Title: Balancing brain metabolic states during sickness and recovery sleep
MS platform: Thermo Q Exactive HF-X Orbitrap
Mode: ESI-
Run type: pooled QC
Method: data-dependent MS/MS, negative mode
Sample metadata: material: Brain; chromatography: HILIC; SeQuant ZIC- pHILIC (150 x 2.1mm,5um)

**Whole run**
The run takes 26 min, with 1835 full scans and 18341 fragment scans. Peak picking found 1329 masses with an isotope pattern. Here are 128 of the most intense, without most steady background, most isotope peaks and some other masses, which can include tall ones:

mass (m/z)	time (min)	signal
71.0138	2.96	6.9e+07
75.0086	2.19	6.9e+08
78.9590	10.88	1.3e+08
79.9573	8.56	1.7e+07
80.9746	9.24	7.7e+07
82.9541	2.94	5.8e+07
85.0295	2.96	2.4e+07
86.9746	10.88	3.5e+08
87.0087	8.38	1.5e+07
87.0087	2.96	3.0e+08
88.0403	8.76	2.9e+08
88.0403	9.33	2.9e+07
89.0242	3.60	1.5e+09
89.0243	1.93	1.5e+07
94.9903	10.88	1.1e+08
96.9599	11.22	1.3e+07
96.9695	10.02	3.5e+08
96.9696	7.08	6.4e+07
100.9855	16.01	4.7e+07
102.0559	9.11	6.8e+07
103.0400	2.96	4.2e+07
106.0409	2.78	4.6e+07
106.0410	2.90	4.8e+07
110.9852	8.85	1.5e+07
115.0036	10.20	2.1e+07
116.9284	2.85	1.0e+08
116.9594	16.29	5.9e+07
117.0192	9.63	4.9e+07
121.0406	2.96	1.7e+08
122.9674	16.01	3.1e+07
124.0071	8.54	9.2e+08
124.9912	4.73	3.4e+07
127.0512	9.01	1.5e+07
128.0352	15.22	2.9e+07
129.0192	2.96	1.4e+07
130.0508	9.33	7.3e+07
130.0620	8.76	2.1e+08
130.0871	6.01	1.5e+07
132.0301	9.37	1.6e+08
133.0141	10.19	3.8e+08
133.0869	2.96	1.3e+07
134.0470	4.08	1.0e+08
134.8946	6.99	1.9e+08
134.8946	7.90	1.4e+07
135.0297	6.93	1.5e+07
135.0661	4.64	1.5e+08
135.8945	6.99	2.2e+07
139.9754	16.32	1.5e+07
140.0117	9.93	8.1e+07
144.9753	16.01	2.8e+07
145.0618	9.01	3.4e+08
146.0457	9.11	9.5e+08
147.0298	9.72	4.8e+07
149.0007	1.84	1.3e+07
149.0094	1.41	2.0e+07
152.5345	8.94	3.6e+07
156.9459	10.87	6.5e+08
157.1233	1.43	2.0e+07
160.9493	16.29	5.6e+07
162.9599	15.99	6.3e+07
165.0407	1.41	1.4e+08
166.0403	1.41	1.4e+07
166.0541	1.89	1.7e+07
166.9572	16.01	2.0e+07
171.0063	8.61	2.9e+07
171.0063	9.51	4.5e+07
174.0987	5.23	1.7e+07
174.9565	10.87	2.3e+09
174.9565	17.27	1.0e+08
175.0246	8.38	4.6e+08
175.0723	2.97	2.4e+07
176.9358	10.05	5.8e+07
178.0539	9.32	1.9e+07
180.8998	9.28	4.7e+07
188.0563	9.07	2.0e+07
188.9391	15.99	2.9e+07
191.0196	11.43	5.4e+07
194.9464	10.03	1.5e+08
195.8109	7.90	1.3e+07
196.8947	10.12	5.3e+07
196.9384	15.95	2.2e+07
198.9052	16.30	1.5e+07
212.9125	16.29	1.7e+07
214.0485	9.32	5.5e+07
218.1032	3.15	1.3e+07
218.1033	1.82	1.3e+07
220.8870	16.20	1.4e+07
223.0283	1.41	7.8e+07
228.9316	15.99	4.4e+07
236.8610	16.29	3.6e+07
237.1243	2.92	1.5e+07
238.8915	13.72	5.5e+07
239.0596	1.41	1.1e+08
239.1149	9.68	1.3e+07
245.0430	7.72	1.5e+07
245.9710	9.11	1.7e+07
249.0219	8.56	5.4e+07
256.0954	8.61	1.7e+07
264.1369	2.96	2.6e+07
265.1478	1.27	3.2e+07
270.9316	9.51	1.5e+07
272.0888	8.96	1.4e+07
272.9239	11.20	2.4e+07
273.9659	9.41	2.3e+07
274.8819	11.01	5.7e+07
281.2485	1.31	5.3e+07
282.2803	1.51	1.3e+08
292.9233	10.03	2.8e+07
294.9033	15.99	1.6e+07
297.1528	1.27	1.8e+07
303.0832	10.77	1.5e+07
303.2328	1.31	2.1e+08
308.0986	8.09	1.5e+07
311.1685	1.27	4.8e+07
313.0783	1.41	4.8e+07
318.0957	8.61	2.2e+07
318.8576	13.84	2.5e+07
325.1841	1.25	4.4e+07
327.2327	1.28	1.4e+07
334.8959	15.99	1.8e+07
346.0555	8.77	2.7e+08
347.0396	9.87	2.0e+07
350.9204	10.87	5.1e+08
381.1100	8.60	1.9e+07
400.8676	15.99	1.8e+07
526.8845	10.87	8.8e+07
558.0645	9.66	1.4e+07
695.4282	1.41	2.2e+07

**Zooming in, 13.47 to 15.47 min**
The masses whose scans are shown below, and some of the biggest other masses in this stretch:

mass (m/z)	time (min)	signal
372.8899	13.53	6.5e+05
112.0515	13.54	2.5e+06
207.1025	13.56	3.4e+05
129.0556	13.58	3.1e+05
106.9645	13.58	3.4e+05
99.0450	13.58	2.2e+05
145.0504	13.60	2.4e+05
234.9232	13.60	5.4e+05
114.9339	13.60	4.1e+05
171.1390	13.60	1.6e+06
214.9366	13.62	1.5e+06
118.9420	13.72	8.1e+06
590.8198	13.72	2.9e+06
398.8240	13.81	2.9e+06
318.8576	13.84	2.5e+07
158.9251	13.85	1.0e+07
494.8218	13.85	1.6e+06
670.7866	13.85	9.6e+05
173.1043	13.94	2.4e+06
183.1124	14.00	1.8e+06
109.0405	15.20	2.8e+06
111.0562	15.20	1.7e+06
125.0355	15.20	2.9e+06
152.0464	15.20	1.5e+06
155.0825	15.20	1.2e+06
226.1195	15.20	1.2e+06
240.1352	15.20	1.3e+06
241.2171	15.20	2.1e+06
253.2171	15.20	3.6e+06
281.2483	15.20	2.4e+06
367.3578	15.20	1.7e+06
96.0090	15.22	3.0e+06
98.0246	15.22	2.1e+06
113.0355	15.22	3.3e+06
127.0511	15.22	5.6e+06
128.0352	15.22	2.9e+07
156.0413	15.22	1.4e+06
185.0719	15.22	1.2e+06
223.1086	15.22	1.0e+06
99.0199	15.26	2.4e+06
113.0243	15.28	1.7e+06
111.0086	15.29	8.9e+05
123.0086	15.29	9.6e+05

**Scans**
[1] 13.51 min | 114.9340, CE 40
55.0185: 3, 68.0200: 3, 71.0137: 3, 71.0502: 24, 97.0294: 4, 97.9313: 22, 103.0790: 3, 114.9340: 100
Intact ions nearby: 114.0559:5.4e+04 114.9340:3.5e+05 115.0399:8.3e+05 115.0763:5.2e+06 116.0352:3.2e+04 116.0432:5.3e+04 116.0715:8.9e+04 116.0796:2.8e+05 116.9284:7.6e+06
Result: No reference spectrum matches. No formula scored well. The spectrum may be mixed.

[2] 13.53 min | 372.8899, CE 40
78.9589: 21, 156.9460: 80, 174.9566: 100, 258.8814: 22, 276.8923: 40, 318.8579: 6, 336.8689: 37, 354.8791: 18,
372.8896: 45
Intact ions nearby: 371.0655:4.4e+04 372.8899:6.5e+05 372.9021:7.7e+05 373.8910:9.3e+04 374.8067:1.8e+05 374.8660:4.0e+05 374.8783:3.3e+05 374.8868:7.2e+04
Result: Reads as inorganic or metal-containing ion. The spectrum may be mixed.

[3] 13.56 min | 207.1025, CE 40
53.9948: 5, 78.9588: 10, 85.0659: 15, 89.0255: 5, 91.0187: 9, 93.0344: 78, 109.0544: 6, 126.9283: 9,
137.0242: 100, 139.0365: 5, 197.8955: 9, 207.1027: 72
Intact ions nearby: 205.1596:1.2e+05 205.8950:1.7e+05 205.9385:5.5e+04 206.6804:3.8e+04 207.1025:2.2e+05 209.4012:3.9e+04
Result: C12H15O3-; most likely C12H16O3 as [M-H]-. No structure assigned. Likely class: Benzene and substituted derivatives.
Chance of each structure for C12H16O3 [M-H]-: Isoamyl salicylate, CC(C)CCOC(=O)c1ccccc1O 32%; Amyl salicylate, CCCCCOC(=O)c1ccccc1O 21%; 2-methylbutyl 2-hydroxybenzoate, CCC(C)COC(=O)c1ccccc1O 4%; other 43%
Fragment ions: 207.1027 C12H15O3- precursor; 137.0242 C7H5O3- (C5H10 lost); 93.0344 C6H5O-; 85.0659 C5H9O-

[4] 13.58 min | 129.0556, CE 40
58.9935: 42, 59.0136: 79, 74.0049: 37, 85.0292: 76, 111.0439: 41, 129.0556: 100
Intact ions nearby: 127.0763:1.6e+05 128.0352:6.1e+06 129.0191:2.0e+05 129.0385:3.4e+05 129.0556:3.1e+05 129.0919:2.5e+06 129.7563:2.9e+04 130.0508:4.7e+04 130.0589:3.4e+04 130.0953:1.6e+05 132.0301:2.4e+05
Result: Ion formula C6H9O3-; adduct and structure open.
Fragment ions: 129.0556 C6H9O3- precursor; 85.0292 C4H5O2- (C2H4O lost); 59.0136 C2H3O2- (C4H6O lost)

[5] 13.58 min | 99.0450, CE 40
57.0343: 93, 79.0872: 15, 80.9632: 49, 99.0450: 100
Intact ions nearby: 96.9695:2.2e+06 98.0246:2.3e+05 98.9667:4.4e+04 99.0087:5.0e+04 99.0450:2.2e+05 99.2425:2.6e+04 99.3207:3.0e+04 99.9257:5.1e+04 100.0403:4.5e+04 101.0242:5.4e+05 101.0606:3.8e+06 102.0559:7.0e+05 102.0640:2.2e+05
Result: C5H7O2-; most likely C5H8O2 as [M-H]-. No structure assigned.
Chance of each structure for C5H8O2 [M-H]-: 4-hydroxy-3-penten-2-one, CC(=O)C=C(C)O 15%; Acetylacetone, CC(=O)CC(C)=O 7%; CCC(=O)C(C)=O 3%; other 75%
Fragment ions: 99.0450 C5H7O2- precursor; 57.0343 C3H5O- (C2H2O lost)

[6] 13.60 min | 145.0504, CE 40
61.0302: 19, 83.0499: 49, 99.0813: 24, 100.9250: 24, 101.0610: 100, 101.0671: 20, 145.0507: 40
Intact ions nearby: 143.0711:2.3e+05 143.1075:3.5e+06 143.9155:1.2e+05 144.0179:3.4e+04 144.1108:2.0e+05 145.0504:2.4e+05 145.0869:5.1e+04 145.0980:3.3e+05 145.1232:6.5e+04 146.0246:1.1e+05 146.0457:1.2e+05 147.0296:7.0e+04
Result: Ion formula C6H9O4-; adduct and structure open. Likely class: Fatty Acyls.
Fragment ions: 145.0507 C6H9O4- precursor; 101.0610 C5H9O2- (CO2 lost); 83.0499 C5H7O- (CH2O3 lost); 61.0302 C2H5O2- (C4H4O2 lost)

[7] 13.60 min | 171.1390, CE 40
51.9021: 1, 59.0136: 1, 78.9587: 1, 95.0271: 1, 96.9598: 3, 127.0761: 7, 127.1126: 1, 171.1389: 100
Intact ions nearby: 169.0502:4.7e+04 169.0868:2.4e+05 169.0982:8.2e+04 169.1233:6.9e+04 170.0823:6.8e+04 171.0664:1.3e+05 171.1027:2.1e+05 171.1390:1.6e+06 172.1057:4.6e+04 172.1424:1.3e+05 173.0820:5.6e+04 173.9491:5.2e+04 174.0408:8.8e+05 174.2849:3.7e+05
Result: C10H19O2-; most likely C10H20O2 as [M-H]-. No structure assigned.
Fragment ions: 171.1389 C10H19O2- precursor; 127.1126 C8H15O- (C2H4O lost); 127.0761 C7H11O2- (C3H8 lost); 59.0136 C2H3O2-

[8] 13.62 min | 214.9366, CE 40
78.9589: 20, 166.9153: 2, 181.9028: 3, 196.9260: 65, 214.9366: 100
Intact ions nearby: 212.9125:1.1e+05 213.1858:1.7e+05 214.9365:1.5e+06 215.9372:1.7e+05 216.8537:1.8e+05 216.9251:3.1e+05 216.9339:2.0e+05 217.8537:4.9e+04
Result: Reads as inorganic or metal-containing ion.

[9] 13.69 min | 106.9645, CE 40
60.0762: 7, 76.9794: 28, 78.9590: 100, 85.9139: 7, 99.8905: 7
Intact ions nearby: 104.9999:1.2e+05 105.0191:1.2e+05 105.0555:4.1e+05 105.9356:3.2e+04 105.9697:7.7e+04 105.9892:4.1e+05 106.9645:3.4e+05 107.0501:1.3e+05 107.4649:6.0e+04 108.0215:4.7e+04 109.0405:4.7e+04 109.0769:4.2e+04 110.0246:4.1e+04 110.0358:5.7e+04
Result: Reads as inorganic or metal-containing ion.

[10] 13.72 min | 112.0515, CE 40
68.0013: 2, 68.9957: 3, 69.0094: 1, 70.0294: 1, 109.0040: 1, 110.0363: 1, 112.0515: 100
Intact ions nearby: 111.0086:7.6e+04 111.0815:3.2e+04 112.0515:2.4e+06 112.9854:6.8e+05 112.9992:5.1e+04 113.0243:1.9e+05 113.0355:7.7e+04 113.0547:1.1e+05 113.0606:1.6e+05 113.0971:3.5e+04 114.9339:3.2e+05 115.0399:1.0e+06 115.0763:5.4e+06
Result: Ion formula C4H6N3O-; adduct and structure open.

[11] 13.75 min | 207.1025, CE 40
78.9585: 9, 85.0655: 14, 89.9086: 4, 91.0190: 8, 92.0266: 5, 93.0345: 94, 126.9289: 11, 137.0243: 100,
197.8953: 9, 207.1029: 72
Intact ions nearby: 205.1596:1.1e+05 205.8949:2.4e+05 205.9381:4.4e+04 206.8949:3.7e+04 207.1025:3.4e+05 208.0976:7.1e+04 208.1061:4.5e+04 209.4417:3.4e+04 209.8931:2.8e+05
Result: C12H15O3-; most likely C12H16O3 as [M-H]-. No structure assigned.
Chance of each structure for C12H16O3 [M-H]-: Isoamyl salicylate, CC(C)CCOC(=O)c1ccccc1O 32%; Amyl salicylate, CCCCCOC(=O)c1ccccc1O 21%; 2-methylbutyl 2-hydroxybenzoate, CCC(C)COC(=O)c1ccccc1O 4%; other 43%
Fragment ions: 207.1029 C12H15O3- precursor; 137.0243 C7H5O3- (C5H10 lost); 93.0345 C6H5O-; 85.0655 C5H9O-

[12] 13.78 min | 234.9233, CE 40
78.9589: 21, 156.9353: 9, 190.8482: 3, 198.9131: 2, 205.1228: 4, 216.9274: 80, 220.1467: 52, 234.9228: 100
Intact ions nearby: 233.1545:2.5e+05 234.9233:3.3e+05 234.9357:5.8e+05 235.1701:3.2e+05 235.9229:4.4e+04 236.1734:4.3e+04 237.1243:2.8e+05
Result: Reads as inorganic or metal-containing ion. The spectrum may be mixed.

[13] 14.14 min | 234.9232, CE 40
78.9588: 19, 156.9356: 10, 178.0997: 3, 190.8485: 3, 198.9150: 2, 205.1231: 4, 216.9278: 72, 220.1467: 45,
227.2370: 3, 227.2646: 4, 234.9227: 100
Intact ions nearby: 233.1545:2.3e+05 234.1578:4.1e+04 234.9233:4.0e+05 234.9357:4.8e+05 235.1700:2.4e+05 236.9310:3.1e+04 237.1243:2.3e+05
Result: Reads as inorganic or metal-containing ion. The spectrum may be mixed.

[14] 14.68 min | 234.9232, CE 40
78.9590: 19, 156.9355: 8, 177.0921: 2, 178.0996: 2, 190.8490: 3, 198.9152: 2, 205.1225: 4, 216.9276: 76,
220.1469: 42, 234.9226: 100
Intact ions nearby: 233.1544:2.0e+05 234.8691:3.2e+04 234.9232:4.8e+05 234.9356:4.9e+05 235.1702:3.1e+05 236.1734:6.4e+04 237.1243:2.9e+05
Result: Reads as inorganic or metal-containing ion. The spectrum may be mixed.

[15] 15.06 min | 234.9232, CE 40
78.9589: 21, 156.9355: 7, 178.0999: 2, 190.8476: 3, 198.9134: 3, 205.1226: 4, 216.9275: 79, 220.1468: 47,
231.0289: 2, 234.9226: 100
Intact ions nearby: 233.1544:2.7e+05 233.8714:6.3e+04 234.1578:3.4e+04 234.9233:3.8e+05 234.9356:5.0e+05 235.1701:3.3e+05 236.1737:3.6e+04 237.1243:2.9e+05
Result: Reads as inorganic or metal-containing ion. The spectrum may be mixed.

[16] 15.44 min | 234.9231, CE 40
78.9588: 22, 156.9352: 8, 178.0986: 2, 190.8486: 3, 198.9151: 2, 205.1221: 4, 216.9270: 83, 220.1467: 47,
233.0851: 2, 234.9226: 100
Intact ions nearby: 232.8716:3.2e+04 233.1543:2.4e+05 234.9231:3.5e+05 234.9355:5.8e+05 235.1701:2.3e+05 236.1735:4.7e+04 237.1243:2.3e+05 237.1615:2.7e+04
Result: Reads as inorganic or metal-containing ion. The spectrum may be mixed.

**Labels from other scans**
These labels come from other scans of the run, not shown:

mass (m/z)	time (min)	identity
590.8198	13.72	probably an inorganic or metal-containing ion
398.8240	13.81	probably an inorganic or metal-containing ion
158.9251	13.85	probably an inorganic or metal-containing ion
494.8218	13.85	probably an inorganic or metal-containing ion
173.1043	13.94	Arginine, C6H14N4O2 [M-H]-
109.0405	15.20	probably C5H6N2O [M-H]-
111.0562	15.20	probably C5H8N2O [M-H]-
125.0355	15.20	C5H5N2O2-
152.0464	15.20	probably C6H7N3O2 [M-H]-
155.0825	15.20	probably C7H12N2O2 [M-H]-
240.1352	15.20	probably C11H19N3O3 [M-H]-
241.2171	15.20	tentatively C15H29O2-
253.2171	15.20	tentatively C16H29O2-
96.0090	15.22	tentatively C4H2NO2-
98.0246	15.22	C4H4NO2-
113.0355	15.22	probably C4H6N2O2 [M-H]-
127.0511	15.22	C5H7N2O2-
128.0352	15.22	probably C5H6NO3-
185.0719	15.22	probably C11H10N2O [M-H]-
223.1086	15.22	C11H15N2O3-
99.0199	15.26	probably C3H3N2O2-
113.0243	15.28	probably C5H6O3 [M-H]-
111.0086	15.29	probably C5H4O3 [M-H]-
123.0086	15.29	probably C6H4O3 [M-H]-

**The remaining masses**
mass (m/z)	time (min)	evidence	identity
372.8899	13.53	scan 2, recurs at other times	probably an inorganic or metal-containing ion (perhaps background, or a peak's tail)
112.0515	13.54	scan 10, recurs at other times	probably C4H6N3O- (perhaps background, or a peak's tail)
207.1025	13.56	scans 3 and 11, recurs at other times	probably C12H16O3 [M-H]- (perhaps background, or a peak's tail)
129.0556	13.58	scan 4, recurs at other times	C6H9O3- (perhaps background, or a peak's tail)
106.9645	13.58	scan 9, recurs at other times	probably an inorganic or metal-containing ion (perhaps background, or a peak's tail)
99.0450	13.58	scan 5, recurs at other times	probably C5H8O2 [M-H]- (perhaps background, or a peak's tail)
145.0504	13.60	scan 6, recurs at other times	C6H9O4- (perhaps background, or a peak's tail)
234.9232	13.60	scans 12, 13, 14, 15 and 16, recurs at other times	probably an inorganic or metal-containing ion (perhaps background, or a peak's tail)
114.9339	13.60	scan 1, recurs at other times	unknown (perhaps background, or a peak's tail)
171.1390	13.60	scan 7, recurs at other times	probably C10H20O2 [M-H]- (perhaps background, or a peak's tail)
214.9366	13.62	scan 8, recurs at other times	probably an inorganic or metal-containing ion (perhaps background, or a peak's tail)
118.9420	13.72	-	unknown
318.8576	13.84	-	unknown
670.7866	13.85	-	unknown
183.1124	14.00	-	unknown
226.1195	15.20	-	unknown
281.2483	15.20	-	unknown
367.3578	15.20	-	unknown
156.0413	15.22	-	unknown